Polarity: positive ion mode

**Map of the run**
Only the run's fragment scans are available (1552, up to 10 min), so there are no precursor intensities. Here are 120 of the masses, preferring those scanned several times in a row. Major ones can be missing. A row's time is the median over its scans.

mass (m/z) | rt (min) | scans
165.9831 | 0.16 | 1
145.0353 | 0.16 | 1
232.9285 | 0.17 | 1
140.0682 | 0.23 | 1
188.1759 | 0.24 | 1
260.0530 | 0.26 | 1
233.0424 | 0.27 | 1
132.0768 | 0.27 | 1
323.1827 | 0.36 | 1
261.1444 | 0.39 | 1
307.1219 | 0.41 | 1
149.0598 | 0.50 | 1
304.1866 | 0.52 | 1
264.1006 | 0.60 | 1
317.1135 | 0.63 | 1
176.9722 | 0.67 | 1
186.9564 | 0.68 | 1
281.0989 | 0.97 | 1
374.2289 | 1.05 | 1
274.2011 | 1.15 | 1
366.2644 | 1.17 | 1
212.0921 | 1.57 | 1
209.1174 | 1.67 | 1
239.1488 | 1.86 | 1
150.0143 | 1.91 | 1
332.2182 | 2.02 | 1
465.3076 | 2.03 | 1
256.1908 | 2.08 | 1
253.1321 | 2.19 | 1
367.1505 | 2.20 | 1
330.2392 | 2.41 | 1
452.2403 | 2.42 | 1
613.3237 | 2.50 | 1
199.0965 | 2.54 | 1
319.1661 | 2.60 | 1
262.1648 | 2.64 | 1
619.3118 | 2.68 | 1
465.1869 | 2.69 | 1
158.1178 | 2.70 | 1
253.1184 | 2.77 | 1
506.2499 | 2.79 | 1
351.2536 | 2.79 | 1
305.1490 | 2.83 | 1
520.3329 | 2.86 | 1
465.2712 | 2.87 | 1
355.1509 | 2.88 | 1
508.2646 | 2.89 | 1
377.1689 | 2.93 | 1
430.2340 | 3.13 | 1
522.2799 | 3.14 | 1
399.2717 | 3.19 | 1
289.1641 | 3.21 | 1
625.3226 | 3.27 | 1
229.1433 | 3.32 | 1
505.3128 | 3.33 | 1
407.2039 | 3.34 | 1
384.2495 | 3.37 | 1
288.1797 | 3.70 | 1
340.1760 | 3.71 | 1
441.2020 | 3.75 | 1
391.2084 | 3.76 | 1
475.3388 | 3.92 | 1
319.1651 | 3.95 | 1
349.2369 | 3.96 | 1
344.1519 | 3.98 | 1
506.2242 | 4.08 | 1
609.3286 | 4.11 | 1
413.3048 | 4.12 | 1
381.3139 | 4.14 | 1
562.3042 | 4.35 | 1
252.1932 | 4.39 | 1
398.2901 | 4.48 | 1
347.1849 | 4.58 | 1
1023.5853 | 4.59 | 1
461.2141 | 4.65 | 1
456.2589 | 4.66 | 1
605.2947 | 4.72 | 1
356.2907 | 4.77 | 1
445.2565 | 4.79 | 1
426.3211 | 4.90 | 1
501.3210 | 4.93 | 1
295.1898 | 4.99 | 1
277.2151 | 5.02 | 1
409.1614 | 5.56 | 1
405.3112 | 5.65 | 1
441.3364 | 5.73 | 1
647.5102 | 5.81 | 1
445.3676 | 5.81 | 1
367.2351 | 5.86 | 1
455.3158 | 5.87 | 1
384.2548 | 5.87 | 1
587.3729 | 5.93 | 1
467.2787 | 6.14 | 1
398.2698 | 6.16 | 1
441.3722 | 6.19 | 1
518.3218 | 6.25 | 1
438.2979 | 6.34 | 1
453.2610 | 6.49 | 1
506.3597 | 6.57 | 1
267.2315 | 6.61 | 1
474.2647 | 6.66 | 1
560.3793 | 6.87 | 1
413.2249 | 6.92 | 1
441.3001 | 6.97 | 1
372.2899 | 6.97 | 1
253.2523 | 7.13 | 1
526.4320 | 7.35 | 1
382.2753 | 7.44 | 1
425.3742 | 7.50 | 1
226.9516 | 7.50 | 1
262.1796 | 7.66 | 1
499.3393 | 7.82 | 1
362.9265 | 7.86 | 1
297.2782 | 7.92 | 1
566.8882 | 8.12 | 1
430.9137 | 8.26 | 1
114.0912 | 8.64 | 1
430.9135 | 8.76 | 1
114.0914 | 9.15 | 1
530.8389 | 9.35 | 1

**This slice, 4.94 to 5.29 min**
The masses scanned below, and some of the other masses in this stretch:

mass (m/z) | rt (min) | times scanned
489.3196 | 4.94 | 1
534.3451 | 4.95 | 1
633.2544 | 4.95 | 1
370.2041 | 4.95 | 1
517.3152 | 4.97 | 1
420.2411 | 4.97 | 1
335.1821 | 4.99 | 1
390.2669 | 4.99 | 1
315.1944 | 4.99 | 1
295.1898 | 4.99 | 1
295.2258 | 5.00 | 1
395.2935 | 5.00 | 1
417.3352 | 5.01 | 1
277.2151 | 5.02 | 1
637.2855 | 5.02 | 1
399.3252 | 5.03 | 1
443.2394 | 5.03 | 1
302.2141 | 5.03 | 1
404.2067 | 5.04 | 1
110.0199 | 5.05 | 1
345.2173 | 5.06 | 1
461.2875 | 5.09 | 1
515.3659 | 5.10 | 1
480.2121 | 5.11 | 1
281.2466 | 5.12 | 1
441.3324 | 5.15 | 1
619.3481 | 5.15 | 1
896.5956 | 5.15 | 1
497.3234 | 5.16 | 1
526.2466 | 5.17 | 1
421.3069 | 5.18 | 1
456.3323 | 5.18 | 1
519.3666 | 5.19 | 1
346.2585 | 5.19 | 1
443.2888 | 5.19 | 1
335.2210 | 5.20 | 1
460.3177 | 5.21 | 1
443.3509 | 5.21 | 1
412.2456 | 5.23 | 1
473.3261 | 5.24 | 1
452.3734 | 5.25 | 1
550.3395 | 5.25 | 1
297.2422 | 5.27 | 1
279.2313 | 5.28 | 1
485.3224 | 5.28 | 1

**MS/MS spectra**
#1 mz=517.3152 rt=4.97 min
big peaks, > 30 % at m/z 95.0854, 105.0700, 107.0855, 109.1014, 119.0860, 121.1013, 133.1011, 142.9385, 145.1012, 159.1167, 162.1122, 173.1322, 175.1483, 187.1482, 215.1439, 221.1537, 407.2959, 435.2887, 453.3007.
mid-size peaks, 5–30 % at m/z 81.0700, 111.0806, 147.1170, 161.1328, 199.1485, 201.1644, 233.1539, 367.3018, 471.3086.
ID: Likely formula C30H44O7 ([M+H]+, ion C30H45O7+). Estimated probability 0.94.
Peak formulas, by exact mass: m/z 453.3007 C29H41O4+ loss of CH2O2 + H2O | m/z 435.2887 C29H39O3+ | m/z 407.2959 C28H39O2+ | m/z 233.1539 C15H21O2+ | m/z 221.1537 C14H21O2+ | m/z 215.1439 C15H19O+ | m/z 201.1644 C15H21+ | m/z 199.1485 C15H19+ | m/z 187.1482 C14H19+ | m/z 175.1483 C13H19+ | m/z 173.1322 C13H17+ | m/z 161.1328 C12H17+ | m/z 159.1167 C12H15+ | m/z 147.1170 C11H15+ | m/z 145.1012 C11H13+ | m/z 133.1011 C10H13+ | m/z 121.1013 C9H13+ | m/z 119.0860 C9H11+ | m/z 111.0806 C7H11O+ | m/z 109.1014 C8H13+ | m/z 107.0855 C8H11+ | m/z 105.0700 C8H9+ | m/z 95.0854 C7H11+ | m/z 81.0700 C6H9+

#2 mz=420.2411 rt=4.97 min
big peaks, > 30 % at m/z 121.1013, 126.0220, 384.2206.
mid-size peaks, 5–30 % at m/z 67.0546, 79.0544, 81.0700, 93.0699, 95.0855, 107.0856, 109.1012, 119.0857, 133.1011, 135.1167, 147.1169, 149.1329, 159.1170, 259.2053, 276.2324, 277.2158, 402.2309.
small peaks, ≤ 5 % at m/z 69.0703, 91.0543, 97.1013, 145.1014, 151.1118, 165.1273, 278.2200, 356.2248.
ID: Likely formula C20H37NO6S ([M+H]+, ion C20H38NO6S+). Estimated probability 0.83.
Peak formulas, by exact mass: m/z 402.2309 C20H36NO5S+ loss of H2O | m/z 384.2206 C20H34NO4S+ loss of 2 H2O | m/z 356.2248 C19H34NO3S+ loss of CH2O2 + H2O | m/z 277.2158 C18H29O2+ | m/z 276.2324 C18H30NO+ | m/z 259.2053 C18H27O+ | m/z 165.1273 C11H17O+ | m/z 159.1170 C12H15+ | m/z 151.1118 C10H15O+ | m/z 149.1329 C11H17+ | m/z 147.1169 C11H15+ | m/z 135.1167 C10H15+ | m/z 133.1011 C10H13+ | m/z 126.0220 C2H8NO3S+ | m/z 121.1013 C9H13+ | m/z 119.0857 C9H11+ | m/z 109.1012 C8H13+ | m/z 107.0856 C8H11+ | m/z 97.1013 C7H13+ | m/z 95.0855 C7H11+ | m/z 93.0699 C7H9+ | m/z 91.0543 C7H7+ | m/z 81.0700 C6H9+ | m/z 79.0544 C6H7+ | m/z 69.0703 C5H9+ | m/z 67.0546 C5H7+

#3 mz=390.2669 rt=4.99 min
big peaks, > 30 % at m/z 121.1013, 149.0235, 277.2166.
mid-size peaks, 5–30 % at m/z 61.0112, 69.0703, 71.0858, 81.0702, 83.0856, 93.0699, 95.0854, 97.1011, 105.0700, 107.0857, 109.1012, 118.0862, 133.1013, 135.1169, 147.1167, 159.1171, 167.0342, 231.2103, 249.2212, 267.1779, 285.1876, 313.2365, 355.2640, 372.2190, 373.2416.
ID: Formula only (level 4): ion C20H40NO4S+; adduct uncertain.
Peak formulas, by exact mass: m/z 373.2416 C20H37O4S+ loss of NH3 | m/z 313.2365 C18H33O4+ loss of C2H7NS | m/z 285.1876 C16H29O2S+ | m/z 277.2166 C18H29O2+ | m/z 249.2212 C17H29O+ | m/z 231.2103 C17H27+ | m/z 159.1171 C12H15+ | m/z 147.1167 C11H15+ | m/z 135.1169 C10H15+ | m/z 133.1013 C10H13+ | m/z 121.1013 C9H13+ | m/z 118.0862 C5H12NO2+ | m/z 109.1012 C8H13+ | m/z 107.0857 C8H11+ | m/z 105.0700 C8H9+ | m/z 97.1011 C7H13+ | m/z 95.0854 C7H11+ | m/z 93.0699 C7H9+ | m/z 83.0856 C6H11+ | m/z 81.0702 C6H9+ | m/z 71.0858 C5H11+ | m/z 69.0703 C5H9+ | m/z 61.0112 C2H5S+

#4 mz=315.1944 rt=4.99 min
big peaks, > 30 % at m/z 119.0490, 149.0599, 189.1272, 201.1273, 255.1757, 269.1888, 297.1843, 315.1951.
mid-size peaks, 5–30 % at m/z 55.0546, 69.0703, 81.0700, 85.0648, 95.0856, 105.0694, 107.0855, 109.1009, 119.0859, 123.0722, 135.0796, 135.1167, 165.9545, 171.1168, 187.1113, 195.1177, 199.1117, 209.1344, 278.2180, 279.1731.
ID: Best ion formula, uncertain: C20H27O3+. Estimated probability 0.84.
Peak formulas, by exact mass: m/z 315.1951 C20H27O3+ precursor | m/z 297.1843 C20H25O2+ loss of H2O | m/z 255.1757 C18H23O+ loss of C2H4O2 | m/z 201.1273 C14H17O+ | m/z 199.1117 C14H15O+ | m/z 195.1177 C15H15+ | m/z 189.1272 C13H17O+ | m/z 187.1113 C13H15O+ | m/z 171.1168 C13H15+ | m/z 149.0599 C9H9O2+ | m/z 135.1167 C10H15+ | m/z 135.0796 C9H11O+ | m/z 119.0859 C9H11+ | m/z 119.0490 C8H7O+ | m/z 109.1009 C8H13+ | m/z 107.0855 C8H11+ | m/z 105.0694 C8H9+ | m/z 95.0856 C7H11+ | m/z 85.0648 C5H9O+ | m/z 81.0700 C6H9+ | m/z 69.0703 C5H9+ | m/z 55.0546 C4H7+

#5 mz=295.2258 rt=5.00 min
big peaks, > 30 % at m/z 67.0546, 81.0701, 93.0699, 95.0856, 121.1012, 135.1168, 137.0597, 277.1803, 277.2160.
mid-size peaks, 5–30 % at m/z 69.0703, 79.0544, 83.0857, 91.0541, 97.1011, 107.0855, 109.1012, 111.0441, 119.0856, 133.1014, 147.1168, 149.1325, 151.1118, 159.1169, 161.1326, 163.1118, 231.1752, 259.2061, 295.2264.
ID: The ion is C18H31O3+. Estimated probability 1.00.
Peak formulas, by exact mass: m/z 295.2264 C18H31O3+ precursor | m/z 277.2160 C18H29O2+ loss of H2O | m/z 259.2061 C18H27O+ loss of 2 H2O | m/z 231.1752 C16H23O+ | m/z 163.1118 C11H15O+ | m/z 161.1326 C12H17+ | m/z 159.1169 C12H15+ | m/z 151.1118 C10H15O+ | m/z 149.1325 C11H17+ | m/z 147.1168 C11H15+ | m/z 137.0597 C8H9O2+ | m/z 135.1168 C10H15+ | m/z 133.1014 C10H13+ | m/z 121.1012 C9H13+ | m/z 119.0856 C9H11+ | m/z 111.0441 C6H7O2+ | m/z 109.1012 C8H13+ | m/z 107.0855 C8H11+ | m/z 97.1011 C7H13+ | m/z 95.0856 C7H11+ | m/z 93.0699 C7H9+ | m/z 91.0541 C7H7+ | m/z 83.0857 C6H11+ | m/z 81.0701 C6H9+ | m/z 79.0544 C6H7+ | m/z 69.0703 C5H9+ | m/z 67.0546 C5H7+

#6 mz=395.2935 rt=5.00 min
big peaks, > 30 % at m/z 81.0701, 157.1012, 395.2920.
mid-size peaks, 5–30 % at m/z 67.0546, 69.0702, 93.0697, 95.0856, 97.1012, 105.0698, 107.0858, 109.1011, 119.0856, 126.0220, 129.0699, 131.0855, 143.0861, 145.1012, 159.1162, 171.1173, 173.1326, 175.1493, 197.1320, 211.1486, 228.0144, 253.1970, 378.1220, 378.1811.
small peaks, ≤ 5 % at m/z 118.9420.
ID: Low-mass fragments fit 173.1326 C13H17+, 171.1173 C13H15+, 157.1012 C12H13+, 145.1012 C11H13+, 143.0861 C11H11+, 131.0855 C10H11+, 129.0699 C10H9+, 119.0856 C9H11+, 109.1011 C8H13+, 107.0858 C8H11+, 105.0698 C8H9+, 97.1012 C7H13+, 95.0856 C7H11+, 93.0697 C7H9+, 81.0701 C6H9+, 69.0702 C5H9+, 67.0546 C5H7+. Formula candidates: C27H39O2+ 0.42. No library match.

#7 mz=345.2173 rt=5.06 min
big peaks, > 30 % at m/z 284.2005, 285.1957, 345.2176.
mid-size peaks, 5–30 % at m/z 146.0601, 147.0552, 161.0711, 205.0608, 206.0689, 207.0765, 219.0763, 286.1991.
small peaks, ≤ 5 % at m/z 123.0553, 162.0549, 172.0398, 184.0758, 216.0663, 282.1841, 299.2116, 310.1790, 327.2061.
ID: Likely formula C20H28N2O3 ([M+H]+, ion C20H29N2O3+). Estimated probability 0.86.
Peak formulas, by exact mass: m/z 345.2176 C20H29N2O3+ precursor | m/z 285.1957 C18H25N2O+ loss of C2H4O2 | m/z 284.2005 C19H26NO+ loss of CH3NO2 | m/z 219.0763 C11H11N2O3+ | m/z 207.0765 C10H11N2O3+ | m/z 206.0689 C10H10N2O3+• | m/z 205.0608 C10H9N2O3+ | m/z 172.0398 C10H6NO2+ | m/z 162.0549 C9H8NO2+ | m/z 161.0711 C9H9N2O+ | m/z 147.0552 C8H7N2O+ | m/z 146.0601 C9H8NO+

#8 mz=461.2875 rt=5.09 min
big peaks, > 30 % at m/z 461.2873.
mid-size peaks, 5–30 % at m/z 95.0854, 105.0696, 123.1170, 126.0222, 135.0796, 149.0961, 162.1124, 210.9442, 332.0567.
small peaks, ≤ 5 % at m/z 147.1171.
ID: Best ion formula, uncertain: C25H42NaO6+. Another ion of the same compound would help confirm this. Estimated probability 0.89.
Peak formulas, by exact mass: m/z 461.2873 C25H42NaO6+ precursor | m/z 149.0961 C10H13O+ | m/z 147.1171 C11H15+ | m/z 123.1170 C9H15+ | m/z 105.0696 C8H9+ | m/z 95.0854 C7H11+

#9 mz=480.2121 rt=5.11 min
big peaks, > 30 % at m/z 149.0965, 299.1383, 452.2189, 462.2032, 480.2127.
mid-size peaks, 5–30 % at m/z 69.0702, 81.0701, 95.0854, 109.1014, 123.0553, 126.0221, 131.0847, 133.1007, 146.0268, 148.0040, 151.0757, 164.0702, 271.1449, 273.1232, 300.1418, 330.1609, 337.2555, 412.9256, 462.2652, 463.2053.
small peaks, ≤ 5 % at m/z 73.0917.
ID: Best ion formula, uncertain: C26H30N3O6+. Estimated probability 0.78.
Peak formulas, by exact mass: m/z 480.2127 C26H30N3O6+ precursor | m/z 462.2032 C26H28N3O5+ loss of H2O | m/z 452.2189 C25H30N3O5+ loss of CO | m/z 330.1609 C21H20N3O+ | m/z 299.1383 C17H19N2O3+ | m/z 273.1232 C15H17N2O3+ | m/z 271.1449 C16H19N2O2+ | m/z 164.0702 C9H10NO2+ | m/z 151.0757 C9H11O2+ | m/z 149.0965 C10H13O+ | m/z 133.1007 C10H13+ | m/z 131.0847 C10H11+ | m/z 123.0553 C6H7N2O+ | m/z 109.1014 C8H13+ | m/z 95.0854 C7H11+ | m/z 81.0701 C6H9+ | m/z 69.0702 C5H9+
Ranked candidates for C26H29N3O6 [M+H]+: C=CC1=C(C)C(=Cc2[nH]c(Cc3[nH]c(C=O)c(C)c3CCC(=O)O)c(CCC(=O)O)c2C)NC1=O (0.05) | C=CC1=C(C)C(=O)NC1=Cc1[nH]c(Cc2[nH]c(C=O)c(C)c2CCC(=O)O)c(CCC(=O)O)c1C (0.05) | not listed (0.90)

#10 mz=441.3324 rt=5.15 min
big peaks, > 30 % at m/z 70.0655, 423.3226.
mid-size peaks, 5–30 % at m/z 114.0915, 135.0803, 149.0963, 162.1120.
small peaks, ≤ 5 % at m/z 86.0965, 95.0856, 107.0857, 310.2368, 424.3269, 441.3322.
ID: Level 4: C24H44N2O5 | [M+H]+.
Peak formulas, by exact mass: m/z 441.3322 C24H45N2O5+ precursor | m/z 423.3226 C24H43N2O4+ loss of H2O | m/z 162.1120 C7H16NO3+ | m/z 149.0963 C10H13O+ | m/z 135.0803 C9H11O+ | m/z 114.0915 C6H12NO+ | m/z 107.0857 C8H11+ | m/z 70.0655 C4H8N+

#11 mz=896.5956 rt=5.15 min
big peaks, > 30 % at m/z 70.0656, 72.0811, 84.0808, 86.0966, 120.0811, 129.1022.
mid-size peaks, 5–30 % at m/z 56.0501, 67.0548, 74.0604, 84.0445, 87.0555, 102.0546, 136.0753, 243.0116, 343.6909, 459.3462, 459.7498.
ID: Low-mass fragments fit 129.1022 C6H13N2O+, 120.0811 C8H10N+, 102.0546 C4H8NO2+, 87.0555 C3H7N2O+, 86.0966 C5H12N+, 84.0808 C5H10N+, 84.0445 C4H6NO+, 74.0604 C3H8NO+, 72.0811 C4H10N+, 70.0656 C4H8N+, 67.0548 C5H7+, 56.0501 C3H6N+. Possible markers: 120.0811 (phenylalanine immonium), 86.0966 (leucine or isoleucine immonium), 84.0808 (lysine or pipecolate immonium). Formula: undetermined. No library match.

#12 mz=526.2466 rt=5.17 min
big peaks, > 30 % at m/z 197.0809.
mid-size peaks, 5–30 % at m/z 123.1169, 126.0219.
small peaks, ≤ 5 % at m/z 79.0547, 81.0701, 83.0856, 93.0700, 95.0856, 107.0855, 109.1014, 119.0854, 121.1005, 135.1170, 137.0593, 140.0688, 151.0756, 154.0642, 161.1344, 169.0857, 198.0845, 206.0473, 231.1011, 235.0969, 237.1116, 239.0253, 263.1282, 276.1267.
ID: Best ion formula, uncertain: C26H40NO8S+. A better scan would help confirm this. Estimated probability 0.73.
Peak formulas, by exact mass: m/z 197.0809 C10H13O4+ | m/z 169.0857 C9H13O3+ | m/z 126.0219 C2H8NO3S+ | m/z 123.1169 C9H15+ | m/z 107.0855 C8H11+ | m/z 95.0856 C7H11+ | m/z 81.0701 C6H9+
Ranked candidates for C26H39NO8S [M+H]+: COc1c(O)c(C)c(CC=C(C)CCC=C(C)CCC=C(C)C(=O)NCCS(=O)(=O)O)c(O)c1OC (in silico) (0.10) | not listed (0.90)

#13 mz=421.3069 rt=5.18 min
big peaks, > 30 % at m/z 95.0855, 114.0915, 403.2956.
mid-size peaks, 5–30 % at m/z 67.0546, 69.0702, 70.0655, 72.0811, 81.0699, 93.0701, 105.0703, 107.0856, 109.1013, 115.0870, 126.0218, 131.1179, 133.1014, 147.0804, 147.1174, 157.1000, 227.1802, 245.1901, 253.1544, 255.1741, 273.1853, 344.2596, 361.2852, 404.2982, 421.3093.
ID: Likely formula C24H40N2O4 ([M+H]+, ion C24H41N2O4+). Estimated probability 0.80.
Peak formulas, by exact mass: m/z 421.3093 C24H41N2O4+ precursor | m/z 403.2956 C24H39N2O3+ loss of H2O | m/z 361.2852 C22H37N2O2+ loss of C2H4O2 | m/z 344.2596 C22H34NO2+ loss of C2H7NO2 | m/z 273.1853 C18H25O2+ | m/z 253.1544 C13H21N2O3+ | m/z 245.1901 C17H25O+ | m/z 227.1802 C17H23+ | m/z 147.1174 C11H15+ | m/z 147.0804 C10H11O+ | m/z 133.1014 C10H13+ | m/z 131.1179 C6H15N2O+ | m/z 115.0870 C5H11N2O+ | m/z 114.0915 C6H12NO+ | m/z 109.1013 C8H13+ | m/z 107.0856 C8H11+ | m/z 105.0703 C8H9+ | m/z 95.0855 C7H11+ | m/z 93.0701 C7H9+ | m/z 81.0699 C6H9+ | m/z 72.0811 C4H10N+ | m/z 70.0655 C4H8N+ | m/z 69.0702 C5H9+ | m/z 67.0546 C5H7+

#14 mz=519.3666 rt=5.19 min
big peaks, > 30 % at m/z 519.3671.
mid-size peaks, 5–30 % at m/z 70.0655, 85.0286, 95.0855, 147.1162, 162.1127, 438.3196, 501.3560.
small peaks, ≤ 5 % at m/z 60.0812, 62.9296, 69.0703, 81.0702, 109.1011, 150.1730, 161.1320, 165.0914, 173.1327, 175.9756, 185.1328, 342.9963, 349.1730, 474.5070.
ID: Mass differences fit H2O to 501.3560. Low-mass fragments fit 173.1327 C13H17+, 162.1127 C7H16NO3+, 161.1320 C12H17+, 109.1011 C8H13+, 95.0855 C7H11+, 85.0286 C4H5O2+, 81.0702 C6H9+, 70.0655 C4H8N+, 69.0703 C5H9+, 60.0812 C3H10N+. Possible markers: 85.0286 (the acylcarnitine marker), 70.0655 (proline immonium). Formula: undetermined. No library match.

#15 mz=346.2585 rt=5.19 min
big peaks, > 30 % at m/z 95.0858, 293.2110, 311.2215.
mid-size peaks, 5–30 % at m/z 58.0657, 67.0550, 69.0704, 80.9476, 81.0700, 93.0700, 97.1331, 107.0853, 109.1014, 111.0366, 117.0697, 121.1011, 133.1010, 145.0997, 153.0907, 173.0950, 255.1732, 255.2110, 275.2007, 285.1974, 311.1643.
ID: Likely formula C18H32O5 ([M+NH4]+, ion C18H36NO5+). Estimated probability 0.97.
Peak formulas, by exact mass: m/z 311.2215 C18H31O4+ loss of H2O + NH3 | m/z 293.2110 C18H29O3+ loss of 2 H2O + NH3 | m/z 275.2007 C18H27O2+ | m/z 153.0907 C9H13O2+ | m/z 133.1010 C10H13+ | m/z 121.1011 C9H13+ | m/z 117.0697 C9H9+ | m/z 109.1014 C8H13+ | m/z 107.0853 C8H11+ | m/z 95.0858 C7H11+ | m/z 93.0700 C7H9+ | m/z 81.0700 C6H9+ | m/z 69.0704 C5H9+ | m/z 67.0550 C5H7+

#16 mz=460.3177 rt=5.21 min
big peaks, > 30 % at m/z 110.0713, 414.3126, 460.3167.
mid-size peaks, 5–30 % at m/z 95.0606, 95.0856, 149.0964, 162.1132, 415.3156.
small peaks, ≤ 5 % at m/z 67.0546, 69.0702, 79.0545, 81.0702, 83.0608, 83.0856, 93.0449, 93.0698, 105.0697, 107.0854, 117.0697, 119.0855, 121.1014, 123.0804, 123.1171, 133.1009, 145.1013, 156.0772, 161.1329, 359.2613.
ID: Mass differences fit CH2O2 to 414.3126. Formula candidates: C26H42N3O4+ 0.80. Top candidate: [M+H]+ of C26H41N3O4. Assuming C26H42N3O4+: fragment formulas: 414.3126 C25H40N3O2+, 162.1132 C7H16NO3+, 161.1329 C12H17+, 156.0772 C6H10N3O2+, 149.0964 C10H13O+, 145.1013 C11H13+, 133.1009 C10H13+, 123.1171 C9H15+, 121.1014 C9H13+, 119.0855 C9H11+, 110.0713 C5H8N3+, 107.0854 C8H11+, 105.0697 C8H9+, 95.0856 C7H11+, 95.0606 C5H7N2+, 93.0698 C7H9+, 93.0449 C5H5N2+, 83.0856 C6H11+, 81.0702 C6H9+, 79.0545 C6H7+, 69.0702 C5H9+, 67.0546 C5H7+. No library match.

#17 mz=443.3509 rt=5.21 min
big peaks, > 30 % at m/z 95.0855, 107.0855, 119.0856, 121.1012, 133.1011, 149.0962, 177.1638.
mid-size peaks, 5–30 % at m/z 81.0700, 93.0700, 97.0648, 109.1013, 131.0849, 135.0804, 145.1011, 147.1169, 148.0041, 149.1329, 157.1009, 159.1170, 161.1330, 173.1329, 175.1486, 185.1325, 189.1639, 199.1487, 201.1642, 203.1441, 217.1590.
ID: Low-mass fragments fit 173.1329 C13H17+, 161.1330 C12H17+, 159.1170 C12H15+, 157.1009 C12H13+, 149.1329 C11H17+, 149.0962 C10H13O+, 147.1169 C11H15+, 145.1011 C11H13+, 135.0804 C9H11O+, 133.1011 C10H13+, 131.0849 C10H11+, 121.1012 C9H13+, 119.0856 C9H11+, 109.1013 C8H13+, 107.0855 C8H11+, 97.0648 C6H9O+, 95.0855 C7H11+, 93.0700 C7H9+, 81.0700 C6H9+. Formula: undetermined. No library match.

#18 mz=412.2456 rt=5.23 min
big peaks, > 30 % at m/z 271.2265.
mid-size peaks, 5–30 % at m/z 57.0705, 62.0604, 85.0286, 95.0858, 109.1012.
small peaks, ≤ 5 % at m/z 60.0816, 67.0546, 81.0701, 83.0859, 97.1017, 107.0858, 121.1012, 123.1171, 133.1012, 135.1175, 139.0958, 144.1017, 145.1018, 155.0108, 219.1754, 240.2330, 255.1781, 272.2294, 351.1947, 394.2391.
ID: [M+H]+ of LPE 13:0, C18H38NO7P (rule-based lipid annotation).
Peak formulas, by exact mass: m/z 271.2265 C16H31O3+ | m/z 240.2330 C15H30NO+ | m/z 109.1012 C8H13+ | m/z 95.0858 C7H11+ | m/z 85.0286 C4H5O2+ | m/z 81.0701 C6H9+ | m/z 62.0604 C2H8NO+ | m/z 57.0705 C4H9+

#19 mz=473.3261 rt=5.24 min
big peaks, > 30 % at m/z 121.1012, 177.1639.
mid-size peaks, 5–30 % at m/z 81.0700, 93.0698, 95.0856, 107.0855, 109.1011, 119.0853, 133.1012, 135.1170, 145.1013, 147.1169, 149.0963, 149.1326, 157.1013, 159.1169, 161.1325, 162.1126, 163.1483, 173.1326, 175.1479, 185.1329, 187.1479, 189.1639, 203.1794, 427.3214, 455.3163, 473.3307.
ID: Level 3: related to the [M+H]+ ion of Platanic acid, CC(=O)C1CCC2(C(=O)O)CCC3(C)C(CCC4C5(C)CCC(O)C(C)(C)C5CCC43C)C12, with +O -H2 (+13.9793 Da). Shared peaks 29, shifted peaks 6. Likely C29H44O5, observed as [M+H]+. Treat the relationship as a lead only.
Peak formulas, by exact mass: m/z 473.3307 C29H45O5+ precursor | m/z 455.3163 C29H43O4+ loss of H2O | m/z 427.3214 C28H43O3+ loss of CH2O2 | m/z 203.1794 C15H23+ | m/z 189.1639 C14H21+ | m/z 187.1479 C14H19+ | m/z 185.1329 C14H17+ | m/z 177.1639 C13H21+ | m/z 175.1479 C13H19+ | m/z 173.1326 C13H17+ | m/z 163.1483 C12H19+ | m/z 161.1325 C12H17+ | m/z 159.1169 C12H15+ | m/z 149.1326 C11H17+ | m/z 149.0963 C10H13O+ | m/z 147.1169 C11H15+ | m/z 145.1013 C11H13+ | m/z 135.1170 C10H15+ | m/z 133.1012 C10H13+ | m/z 121.1012 C9H13+ | m/z 119.0853 C9H11+ | m/z 109.1011 C8H13+ | m/z 107.0855 C8H11+ | m/z 95.0856 C7H11+ | m/z 93.0698 C7H9+ | m/z 81.0700 C6H9+

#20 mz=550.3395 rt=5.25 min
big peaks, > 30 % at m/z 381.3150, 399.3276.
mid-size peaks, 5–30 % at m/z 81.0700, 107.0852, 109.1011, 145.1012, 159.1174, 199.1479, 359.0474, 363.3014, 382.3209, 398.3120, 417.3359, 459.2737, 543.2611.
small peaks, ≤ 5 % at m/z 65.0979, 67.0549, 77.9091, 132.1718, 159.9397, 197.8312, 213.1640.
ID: Likely formula C27H48O8S ([M+NH4]+, ion C27H52NO8S+).

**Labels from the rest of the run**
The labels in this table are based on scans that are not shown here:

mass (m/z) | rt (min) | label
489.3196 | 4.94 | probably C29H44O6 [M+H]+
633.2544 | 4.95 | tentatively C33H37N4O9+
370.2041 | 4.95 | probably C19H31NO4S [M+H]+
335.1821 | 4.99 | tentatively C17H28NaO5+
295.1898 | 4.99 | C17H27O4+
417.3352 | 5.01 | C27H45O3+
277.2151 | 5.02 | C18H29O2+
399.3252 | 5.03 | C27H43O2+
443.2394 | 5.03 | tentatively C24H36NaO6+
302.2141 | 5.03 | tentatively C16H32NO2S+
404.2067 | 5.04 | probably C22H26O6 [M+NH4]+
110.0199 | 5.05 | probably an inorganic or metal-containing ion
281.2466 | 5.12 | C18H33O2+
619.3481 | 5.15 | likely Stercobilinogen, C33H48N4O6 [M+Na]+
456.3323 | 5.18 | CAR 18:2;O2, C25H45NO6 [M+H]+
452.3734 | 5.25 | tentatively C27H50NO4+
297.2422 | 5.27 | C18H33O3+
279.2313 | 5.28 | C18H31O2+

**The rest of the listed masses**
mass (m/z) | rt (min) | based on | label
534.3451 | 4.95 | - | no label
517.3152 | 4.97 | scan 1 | probably C30H44O7 [M+H]+
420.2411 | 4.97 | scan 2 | probably C20H37NO6S [M+H]+
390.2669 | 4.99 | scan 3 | C20H40NO4S+
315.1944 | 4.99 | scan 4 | tentatively C20H27O3+
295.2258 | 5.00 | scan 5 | C18H31O3+
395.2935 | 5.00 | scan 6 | no label
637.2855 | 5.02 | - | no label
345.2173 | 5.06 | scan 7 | probably C20H28N2O3 [M+H]+
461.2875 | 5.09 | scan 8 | tentatively C25H42NaO6+
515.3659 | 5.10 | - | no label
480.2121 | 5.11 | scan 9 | tentatively C26H30N3O6+
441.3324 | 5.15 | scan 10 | probably C24H44N2O5 [M+H]+
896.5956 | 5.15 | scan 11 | no label
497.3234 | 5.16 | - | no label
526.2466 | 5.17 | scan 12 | tentatively C26H40NO8S+
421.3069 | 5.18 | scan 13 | probably C24H40N2O4 [M+H]+
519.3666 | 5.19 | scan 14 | no label
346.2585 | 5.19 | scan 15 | probably C18H32O5 [M+NH4]+
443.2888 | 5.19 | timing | probably [M+Na]+ of the molecule that gives 421.3069 (C24H40N2O4)
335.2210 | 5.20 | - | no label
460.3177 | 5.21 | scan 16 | no label
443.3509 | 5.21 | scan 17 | no label
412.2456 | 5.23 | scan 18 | LPE 13:0, C18H38NO7P [M+H]+
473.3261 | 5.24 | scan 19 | probably C29H44O5 [M+H]+
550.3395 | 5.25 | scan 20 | probably C27H48O8S [M+NH4]+
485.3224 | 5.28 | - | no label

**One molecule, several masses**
- At 5.18 min, 2 masses probably come from one molecule, C24H40N2O4: 421.3069 [M+H]+ and 443.2888 [M+Na]+.